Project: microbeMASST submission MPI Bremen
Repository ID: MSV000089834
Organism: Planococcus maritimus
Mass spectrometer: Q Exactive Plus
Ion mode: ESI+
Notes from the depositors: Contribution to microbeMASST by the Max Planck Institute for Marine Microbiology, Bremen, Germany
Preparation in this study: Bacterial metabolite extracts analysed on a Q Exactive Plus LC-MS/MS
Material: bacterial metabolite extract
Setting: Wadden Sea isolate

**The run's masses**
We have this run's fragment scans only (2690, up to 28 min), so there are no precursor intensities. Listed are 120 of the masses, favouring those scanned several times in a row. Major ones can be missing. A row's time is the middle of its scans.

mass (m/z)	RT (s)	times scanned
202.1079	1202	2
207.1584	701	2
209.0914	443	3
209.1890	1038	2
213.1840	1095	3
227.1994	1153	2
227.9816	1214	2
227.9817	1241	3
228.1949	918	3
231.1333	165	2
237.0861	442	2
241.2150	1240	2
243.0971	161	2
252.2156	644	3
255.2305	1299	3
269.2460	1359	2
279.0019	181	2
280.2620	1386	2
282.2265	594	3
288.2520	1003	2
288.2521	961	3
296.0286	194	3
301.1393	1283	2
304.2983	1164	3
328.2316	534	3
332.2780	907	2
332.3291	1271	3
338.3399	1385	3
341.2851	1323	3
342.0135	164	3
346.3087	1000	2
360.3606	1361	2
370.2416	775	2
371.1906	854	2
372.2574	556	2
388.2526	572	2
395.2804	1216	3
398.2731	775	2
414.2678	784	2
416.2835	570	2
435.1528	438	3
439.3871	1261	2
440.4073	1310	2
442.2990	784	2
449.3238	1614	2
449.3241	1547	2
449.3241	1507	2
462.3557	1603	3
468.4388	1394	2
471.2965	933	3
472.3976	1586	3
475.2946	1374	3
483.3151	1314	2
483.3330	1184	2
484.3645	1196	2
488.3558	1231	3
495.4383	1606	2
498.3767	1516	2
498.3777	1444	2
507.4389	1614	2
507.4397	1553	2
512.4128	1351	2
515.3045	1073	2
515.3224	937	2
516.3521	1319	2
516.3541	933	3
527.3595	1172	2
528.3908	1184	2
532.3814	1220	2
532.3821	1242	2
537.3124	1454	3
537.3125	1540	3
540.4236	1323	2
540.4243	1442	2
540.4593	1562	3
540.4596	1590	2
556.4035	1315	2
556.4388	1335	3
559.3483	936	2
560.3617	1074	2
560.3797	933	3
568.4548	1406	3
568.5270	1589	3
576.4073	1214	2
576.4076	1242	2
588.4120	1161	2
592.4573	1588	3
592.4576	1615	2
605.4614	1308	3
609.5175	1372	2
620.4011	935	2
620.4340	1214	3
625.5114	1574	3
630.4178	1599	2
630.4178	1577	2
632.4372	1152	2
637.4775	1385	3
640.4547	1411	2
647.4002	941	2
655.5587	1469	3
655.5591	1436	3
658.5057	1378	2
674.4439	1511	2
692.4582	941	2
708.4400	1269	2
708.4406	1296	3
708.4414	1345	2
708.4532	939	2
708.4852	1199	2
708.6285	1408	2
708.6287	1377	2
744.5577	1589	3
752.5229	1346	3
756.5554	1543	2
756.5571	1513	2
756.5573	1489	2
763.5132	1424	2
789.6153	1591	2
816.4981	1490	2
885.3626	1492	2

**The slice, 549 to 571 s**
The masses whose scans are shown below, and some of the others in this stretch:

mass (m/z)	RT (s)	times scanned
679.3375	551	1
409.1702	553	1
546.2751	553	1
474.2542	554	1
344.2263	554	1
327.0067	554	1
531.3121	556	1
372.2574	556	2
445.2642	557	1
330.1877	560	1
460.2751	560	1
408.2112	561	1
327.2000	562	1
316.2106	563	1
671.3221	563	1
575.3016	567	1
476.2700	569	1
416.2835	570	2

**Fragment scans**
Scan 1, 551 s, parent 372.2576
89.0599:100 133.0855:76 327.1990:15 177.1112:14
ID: C16H38NO8+; most likely C16H34O8 as [M+NH4]+. No structure assigned. Confidence 0.94. Class: Organooxygen compounds.
Ranked candidates for C16H34O8 [M+NH4]+: CCOCCOCCOCCOCCOCCOCCOCCO 20%; not listed 80%
Peak formulas, by exact mass: 89.0599 C4H9O2+; 133.0855 C6H13O3+; 177.1112 C8H17O4+

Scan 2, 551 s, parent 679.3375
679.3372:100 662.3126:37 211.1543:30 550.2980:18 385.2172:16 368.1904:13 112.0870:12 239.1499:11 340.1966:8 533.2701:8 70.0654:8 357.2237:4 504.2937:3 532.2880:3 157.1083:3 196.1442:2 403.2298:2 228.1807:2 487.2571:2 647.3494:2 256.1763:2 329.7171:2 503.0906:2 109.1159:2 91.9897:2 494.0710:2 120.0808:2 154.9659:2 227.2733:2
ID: Precursor loses NH3 to 662.3126, C5H7NO3 to 550.2980. Small ions: 157.1083 C6H13N4O+, 120.0808 C8H10N+, 112.0870 C5H10N3+, 70.0654 C4H8N+. Candidate ion formulas, none certain: C29H51N4O14+ 0.30; C30H47N8O10+ 0.17. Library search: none.

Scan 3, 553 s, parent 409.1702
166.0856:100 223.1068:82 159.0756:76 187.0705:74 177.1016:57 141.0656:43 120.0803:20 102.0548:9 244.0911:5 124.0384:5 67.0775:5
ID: C18H25N4O7+; most likely C18H24N4O7 as [M+H]+. No structure assigned. Confidence 0.90. Class: Polypeptides.
Ranked candidates for C18H24N4O7 [M+H]+: NCC(=O)NC(CCC(=O)O)C(=O)NCC(=O)NC(Cc1ccccc1)C(=O)O (in silico) 7%; NC(CCC(=O)O)C(=O)NCC(=O)NCC(=O)NC(Cc1ccccc1)C(=O)O (in silico) 4%; CC(NC(=O)C(N)CC(=O)O)C(=O)NCC(=O)NC(Cc1ccccc1)C(=O)O (in silico) 3%; not listed 86%
Peak formulas, by exact mass: 102.0548 C4H8NO2+; 120.0803 C8H10N+; 124.0384 C6H6NO2+; 141.0656 C6H9N2O2+; 159.0756 C6H11N2O3+; 166.0856 C9H12NO2+; 177.1016 C10H13N2O+; 187.0705 C7H11N2O4+; 223.1068 C11H15N2O3+

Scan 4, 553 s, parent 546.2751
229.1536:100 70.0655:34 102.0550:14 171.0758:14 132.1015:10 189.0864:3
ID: Small ions: 171.0758 C7H11N2O3+, 132.1015 C6H14NO2+, 102.0550 C4H8NO2+, 70.0655 C4H8N+. No confident formula. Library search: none.

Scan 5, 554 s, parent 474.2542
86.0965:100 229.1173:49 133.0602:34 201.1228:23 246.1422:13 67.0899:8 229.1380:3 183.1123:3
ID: Composition C20H36N5O8+; not identified further. Confidence 1.00.
Peak formulas, by exact mass: 86.0965 C5H12N+; 133.0602 C4H9N2O3+; 201.1228 C9H17N2O3+; 229.1173 C10H17N2O4+

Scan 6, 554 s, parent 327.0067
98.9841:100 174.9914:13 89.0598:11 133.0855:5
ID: Composition C9H19Cl3O4P+; not identified further. Confidence 0.98. Class: Organic phosphoric acids and derivatives.
Ranked candidates for C9H18Cl3O4P [M+H]+: Tris(1-chloro-2-propyl)phosphate, CC(CCl)OP(=O)(OC(C)CCl)OC(C)CCl 28%; bis(1-chloropropan-2-yl) 2-chloropropyl phosphate, CC(Cl)COP(=O)(OC(C)CCl)OC(C)CCl 5%; Tris(2-chloropropyl) phosphate, CC(Cl)COP(=O)(OCC(C)Cl)OCC(C)Cl 4%; not listed 63%

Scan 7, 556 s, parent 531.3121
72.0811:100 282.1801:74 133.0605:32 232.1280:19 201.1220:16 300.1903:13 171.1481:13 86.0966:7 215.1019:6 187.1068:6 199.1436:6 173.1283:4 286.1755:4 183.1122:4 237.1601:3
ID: Small ions: 86.0966 C5H12N+, 72.0811 C4H10N+. No confident formula. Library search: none.

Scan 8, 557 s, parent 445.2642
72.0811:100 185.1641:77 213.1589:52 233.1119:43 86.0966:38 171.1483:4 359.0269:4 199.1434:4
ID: C20H37N4O7+; most likely C20H36N4O7 as [M+H]+. No structure assigned. Confidence 0.99.
Ranked candidates for C20H36N4O7 [M+H]+: CC(C)CC(N)C(=O)NC(C(=O)NC(C(=O)NC(CC(=O)O)C(=O)O)C(C)C)C(C)C (in silico) 9%; CC(C)CC(NC(=O)C(N)C(C)C)C(=O)NC(C(=O)NC(CC(=O)O)C(=O)O)C(C)C (in silico) 4%; not listed 87%
Peak formulas, by exact mass: 72.0811 C4H10N+; 86.0966 C5H12N+; 171.1483 C9H19N2O+; 185.1641 C10H21N2O+; 199.1434 C10H19N2O2+; 213.1589 C11H21N2O2+

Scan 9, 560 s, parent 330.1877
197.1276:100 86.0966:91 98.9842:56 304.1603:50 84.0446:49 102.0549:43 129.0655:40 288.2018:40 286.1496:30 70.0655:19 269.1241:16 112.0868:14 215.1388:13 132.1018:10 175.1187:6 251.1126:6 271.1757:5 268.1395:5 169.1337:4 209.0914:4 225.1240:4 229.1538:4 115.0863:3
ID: Small ions: 132.1018 C6H14NO2+, 129.0655 C5H9N2O2+, 112.0868 C5H10N3+, 102.0549 C4H8NO2+, 86.0966 C5H12N+, 84.0446 C4H6NO+, 70.0655 C4H8N+. No confident formula. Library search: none.

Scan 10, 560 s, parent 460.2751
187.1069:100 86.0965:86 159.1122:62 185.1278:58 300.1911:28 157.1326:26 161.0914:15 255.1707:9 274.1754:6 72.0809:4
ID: C20H38N5O7+; most likely C20H37N5O7 as [M+H]+. No structure assigned. Confidence 0.96. Class: Carboxylic acids and derivatives.
Ranked candidates for C20H37N5O7 [M+H]+: CCC(C)C(NC(=O)C(NC(=O)C(N)CO)C(C)C)C(=O)NC(C)C(=O)NC(C)C(=O)O (in silico) 11%; not listed 89%
Peak formulas, by exact mass: 86.0965 C5H12N+; 157.1326 C8H17N2O+; 159.1122 C7H15N2O2+; 161.0914 C6H13N2O3+; 185.1278 C9H17N2O2+; 187.1069 C8H15N2O3+; 255.1707 C13H23N2O3+; 274.1754 C12H24N3O4+; 300.1911 C14H26N3O4+

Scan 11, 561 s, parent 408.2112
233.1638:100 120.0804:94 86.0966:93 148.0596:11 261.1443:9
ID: C20H30N3O6+; most likely C20H29N3O6 as [M+H]+. No structure assigned. Confidence 0.98. Class: Polypeptides.
Ranked candidates for C20H29N3O6 [M+H]+: Leu-Phe-Glu, CC(C)CC(N)C(=O)NC(Cc1ccccc1)C(=O)NC(CCC(=O)O)C(=O)O 28%; Ile-Phe-Glu, CCC(C)C(N)C(=O)NC(Cc1ccccc1)C(=O)NC(CCC(=O)O)C(=O)O 17%; not listed 55%
Peak formulas, by exact mass: 86.0966 C5H12N+; 120.0804 C8H10N+; 148.0596 C5H10NO4+; 233.1638 C14H21N2O+; 261.1443 C11H21N2O5+

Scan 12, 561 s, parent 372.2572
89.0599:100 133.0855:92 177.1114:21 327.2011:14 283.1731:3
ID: C16H38NO8+; most likely C16H34O8 as [M+NH4]+. No structure assigned. Confidence 0.94. Class: Organooxygen compounds.
Ranked candidates for C16H34O8 [M+NH4]+: CCOCCOCCOCCOCCOCCOCCOCCO 20%; not listed 80%
Peak formulas, by exact mass: 89.0599 C4H9O2+; 133.0855 C6H13O3+; 177.1114 C8H17O4+; 327.2011 C14H31O8+ (C2H7N lost)

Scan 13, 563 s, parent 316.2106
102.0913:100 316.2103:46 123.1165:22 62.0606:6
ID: C16H30NO5+; most likely C16H29NO5 as [M+H]+. No structure assigned. Confidence 0.91. Class: Fatty Acyls.
Ranked candidates for C16H29NO5 [M+H]+: COC(=O)CCC(=O)OCCN1C(C)(C)CC(O)CC1(C)C 11%; CC1(C)CC(OC(=O)CCCC(=O)O)CC(C)(C)N1CCO (in silico) 3%; COC(=O)CCC(=O)OC1CC(C)(C)N(CCO)C(C)(C)C1 (in silico) 3%; not listed 83%
Peak formulas, by exact mass: 62.0606 C2H8NO+; 102.0913 C5H12NO+; 123.1165 C9H15+; 316.2103 precursor

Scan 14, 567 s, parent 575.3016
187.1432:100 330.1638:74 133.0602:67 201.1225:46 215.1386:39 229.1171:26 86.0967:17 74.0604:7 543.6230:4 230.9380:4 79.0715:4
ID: Small ions: 86.0967 C5H12N+, 74.0604 C3H8NO+. No confident formula. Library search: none.

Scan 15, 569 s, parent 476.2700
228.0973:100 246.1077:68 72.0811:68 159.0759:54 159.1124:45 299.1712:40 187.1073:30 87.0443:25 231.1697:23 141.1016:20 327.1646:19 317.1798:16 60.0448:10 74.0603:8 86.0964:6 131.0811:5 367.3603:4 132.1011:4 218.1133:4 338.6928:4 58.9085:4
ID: Small ions: 159.1124 C7H15N2O2+, 159.0759 C6H11N2O3+, 131.0811 C5H11N2O2+, 87.0443 C4H7O2+, 86.0964 C5H12N+, 74.0603 C3H8NO+, 72.0811 C4H10N+, 60.0448 C2H6NO+. No confident formula. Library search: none.

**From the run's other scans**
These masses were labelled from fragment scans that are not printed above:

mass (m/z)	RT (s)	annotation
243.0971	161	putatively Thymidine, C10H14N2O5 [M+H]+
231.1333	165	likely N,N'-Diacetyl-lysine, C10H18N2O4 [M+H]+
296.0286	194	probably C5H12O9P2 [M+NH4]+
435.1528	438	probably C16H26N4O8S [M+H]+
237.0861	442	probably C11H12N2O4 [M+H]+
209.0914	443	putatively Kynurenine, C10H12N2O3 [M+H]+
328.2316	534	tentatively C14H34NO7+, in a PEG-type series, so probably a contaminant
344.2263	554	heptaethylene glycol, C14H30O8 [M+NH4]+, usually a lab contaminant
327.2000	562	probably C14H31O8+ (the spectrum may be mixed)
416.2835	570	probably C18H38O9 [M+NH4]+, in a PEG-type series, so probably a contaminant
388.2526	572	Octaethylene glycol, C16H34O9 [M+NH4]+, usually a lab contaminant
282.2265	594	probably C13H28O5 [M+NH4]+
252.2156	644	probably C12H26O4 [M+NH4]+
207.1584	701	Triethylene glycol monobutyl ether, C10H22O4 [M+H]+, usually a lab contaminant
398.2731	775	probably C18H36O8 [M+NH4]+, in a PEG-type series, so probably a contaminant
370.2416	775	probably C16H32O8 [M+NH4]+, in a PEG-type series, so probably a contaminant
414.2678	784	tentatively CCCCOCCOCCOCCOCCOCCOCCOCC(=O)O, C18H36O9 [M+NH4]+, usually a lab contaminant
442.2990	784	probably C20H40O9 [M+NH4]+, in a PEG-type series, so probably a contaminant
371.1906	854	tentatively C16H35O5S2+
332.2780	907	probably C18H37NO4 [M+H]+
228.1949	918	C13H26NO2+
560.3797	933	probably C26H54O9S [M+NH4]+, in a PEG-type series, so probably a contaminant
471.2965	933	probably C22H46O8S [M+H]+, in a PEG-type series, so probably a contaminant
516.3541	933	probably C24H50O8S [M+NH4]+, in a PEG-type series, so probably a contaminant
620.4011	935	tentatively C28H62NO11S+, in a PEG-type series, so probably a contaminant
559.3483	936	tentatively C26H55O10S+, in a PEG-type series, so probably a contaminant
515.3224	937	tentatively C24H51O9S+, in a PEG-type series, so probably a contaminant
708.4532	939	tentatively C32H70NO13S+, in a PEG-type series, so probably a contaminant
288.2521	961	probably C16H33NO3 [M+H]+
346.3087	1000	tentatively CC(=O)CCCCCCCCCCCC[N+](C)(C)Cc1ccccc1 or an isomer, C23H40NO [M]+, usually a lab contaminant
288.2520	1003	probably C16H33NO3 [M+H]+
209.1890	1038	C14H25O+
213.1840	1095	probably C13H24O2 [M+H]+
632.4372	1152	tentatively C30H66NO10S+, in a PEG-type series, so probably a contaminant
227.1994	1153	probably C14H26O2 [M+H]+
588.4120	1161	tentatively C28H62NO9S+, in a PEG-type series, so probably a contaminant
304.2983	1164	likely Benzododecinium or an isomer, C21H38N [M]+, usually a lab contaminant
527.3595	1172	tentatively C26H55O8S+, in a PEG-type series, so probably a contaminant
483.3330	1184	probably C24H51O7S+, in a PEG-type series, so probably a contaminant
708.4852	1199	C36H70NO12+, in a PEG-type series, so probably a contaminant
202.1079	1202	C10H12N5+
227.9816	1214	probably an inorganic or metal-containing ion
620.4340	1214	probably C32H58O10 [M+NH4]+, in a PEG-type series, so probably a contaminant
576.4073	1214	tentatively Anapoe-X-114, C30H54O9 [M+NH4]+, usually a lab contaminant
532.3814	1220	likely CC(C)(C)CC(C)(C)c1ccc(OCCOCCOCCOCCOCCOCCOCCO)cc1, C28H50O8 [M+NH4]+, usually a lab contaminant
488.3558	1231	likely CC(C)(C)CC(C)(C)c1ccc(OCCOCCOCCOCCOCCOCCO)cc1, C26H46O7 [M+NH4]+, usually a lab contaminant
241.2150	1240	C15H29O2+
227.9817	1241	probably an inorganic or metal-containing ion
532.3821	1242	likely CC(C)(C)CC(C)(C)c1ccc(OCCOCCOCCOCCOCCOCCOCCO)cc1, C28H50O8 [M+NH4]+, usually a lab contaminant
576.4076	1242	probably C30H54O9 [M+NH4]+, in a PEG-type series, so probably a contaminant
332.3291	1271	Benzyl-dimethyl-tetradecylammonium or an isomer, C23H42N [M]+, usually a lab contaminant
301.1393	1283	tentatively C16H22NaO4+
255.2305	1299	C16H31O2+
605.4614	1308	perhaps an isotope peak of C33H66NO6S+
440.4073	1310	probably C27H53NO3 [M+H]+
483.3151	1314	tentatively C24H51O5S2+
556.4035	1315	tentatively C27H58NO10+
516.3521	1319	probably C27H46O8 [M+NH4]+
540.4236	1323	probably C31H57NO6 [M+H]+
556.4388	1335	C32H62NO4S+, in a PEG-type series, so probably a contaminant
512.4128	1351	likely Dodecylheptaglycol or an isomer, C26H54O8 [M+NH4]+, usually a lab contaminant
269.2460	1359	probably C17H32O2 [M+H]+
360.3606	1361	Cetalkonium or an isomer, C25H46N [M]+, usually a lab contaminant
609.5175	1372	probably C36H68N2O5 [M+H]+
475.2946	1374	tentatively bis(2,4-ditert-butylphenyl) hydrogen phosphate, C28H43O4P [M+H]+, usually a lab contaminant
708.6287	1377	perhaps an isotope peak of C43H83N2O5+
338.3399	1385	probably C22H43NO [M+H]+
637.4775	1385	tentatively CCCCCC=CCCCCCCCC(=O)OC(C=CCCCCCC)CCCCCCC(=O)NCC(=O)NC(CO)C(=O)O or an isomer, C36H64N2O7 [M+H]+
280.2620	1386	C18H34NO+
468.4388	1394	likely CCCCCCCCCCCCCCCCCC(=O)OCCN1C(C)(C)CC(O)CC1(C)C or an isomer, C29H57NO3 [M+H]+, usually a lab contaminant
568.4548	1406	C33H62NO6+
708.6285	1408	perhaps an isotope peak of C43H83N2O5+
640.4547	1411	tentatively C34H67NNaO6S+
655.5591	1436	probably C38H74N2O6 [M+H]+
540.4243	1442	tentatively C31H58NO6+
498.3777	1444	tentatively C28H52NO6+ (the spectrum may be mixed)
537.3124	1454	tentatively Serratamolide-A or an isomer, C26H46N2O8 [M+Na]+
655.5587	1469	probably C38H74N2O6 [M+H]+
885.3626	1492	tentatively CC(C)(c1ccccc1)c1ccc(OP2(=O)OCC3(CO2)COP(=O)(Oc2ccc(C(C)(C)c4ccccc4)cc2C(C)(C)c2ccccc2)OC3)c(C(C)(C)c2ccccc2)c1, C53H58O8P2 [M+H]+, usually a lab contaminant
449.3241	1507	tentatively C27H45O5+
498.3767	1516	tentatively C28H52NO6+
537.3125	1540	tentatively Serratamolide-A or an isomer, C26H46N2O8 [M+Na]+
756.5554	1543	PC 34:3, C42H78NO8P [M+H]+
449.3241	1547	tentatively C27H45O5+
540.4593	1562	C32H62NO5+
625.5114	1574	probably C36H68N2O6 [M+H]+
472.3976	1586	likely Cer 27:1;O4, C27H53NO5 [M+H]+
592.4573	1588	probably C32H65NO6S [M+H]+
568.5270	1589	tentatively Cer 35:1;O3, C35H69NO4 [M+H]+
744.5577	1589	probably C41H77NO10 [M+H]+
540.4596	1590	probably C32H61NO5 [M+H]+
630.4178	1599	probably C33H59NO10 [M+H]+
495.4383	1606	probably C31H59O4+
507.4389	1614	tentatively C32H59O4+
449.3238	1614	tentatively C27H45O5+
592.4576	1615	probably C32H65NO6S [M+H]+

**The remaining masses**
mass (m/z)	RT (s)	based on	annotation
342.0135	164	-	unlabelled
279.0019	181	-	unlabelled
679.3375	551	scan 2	unlabelled
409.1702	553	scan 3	probably C18H24N4O7 [M+H]+
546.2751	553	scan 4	unlabelled
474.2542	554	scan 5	C20H36N5O8+
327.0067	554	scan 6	C9H19Cl3O4P+
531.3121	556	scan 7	unlabelled
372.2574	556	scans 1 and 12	probably C16H34O8 [M+NH4]+, in a PEG-type series, so probably a contaminant
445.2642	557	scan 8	probably C20H36N4O7 [M+H]+
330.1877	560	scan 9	unlabelled
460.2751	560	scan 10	probably C20H37N5O7 [M+H]+
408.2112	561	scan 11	probably C20H29N3O6 [M+H]+
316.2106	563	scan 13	probably C16H29NO5 [M+H]+
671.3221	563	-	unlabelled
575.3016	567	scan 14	unlabelled
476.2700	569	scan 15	unlabelled
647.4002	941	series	likely an ethoxylated polymer, one of a series 44.026 Da apart in neutral mass
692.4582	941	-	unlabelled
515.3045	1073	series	likely an ethoxylated polymer, one of a series 44.026 Da apart in neutral mass
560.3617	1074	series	likely an ethoxylated polymer, one of a series 44.026 Da apart in neutral mass
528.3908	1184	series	likely an ethoxylated polymer, one of a series 44.026 Da apart in neutral mass
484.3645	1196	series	likely an ethoxylated polymer, one of a series 44.026 Da apart in neutral mass
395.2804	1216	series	likely an ethoxylated polymer, one of a series 44.026 Da apart in neutral mass
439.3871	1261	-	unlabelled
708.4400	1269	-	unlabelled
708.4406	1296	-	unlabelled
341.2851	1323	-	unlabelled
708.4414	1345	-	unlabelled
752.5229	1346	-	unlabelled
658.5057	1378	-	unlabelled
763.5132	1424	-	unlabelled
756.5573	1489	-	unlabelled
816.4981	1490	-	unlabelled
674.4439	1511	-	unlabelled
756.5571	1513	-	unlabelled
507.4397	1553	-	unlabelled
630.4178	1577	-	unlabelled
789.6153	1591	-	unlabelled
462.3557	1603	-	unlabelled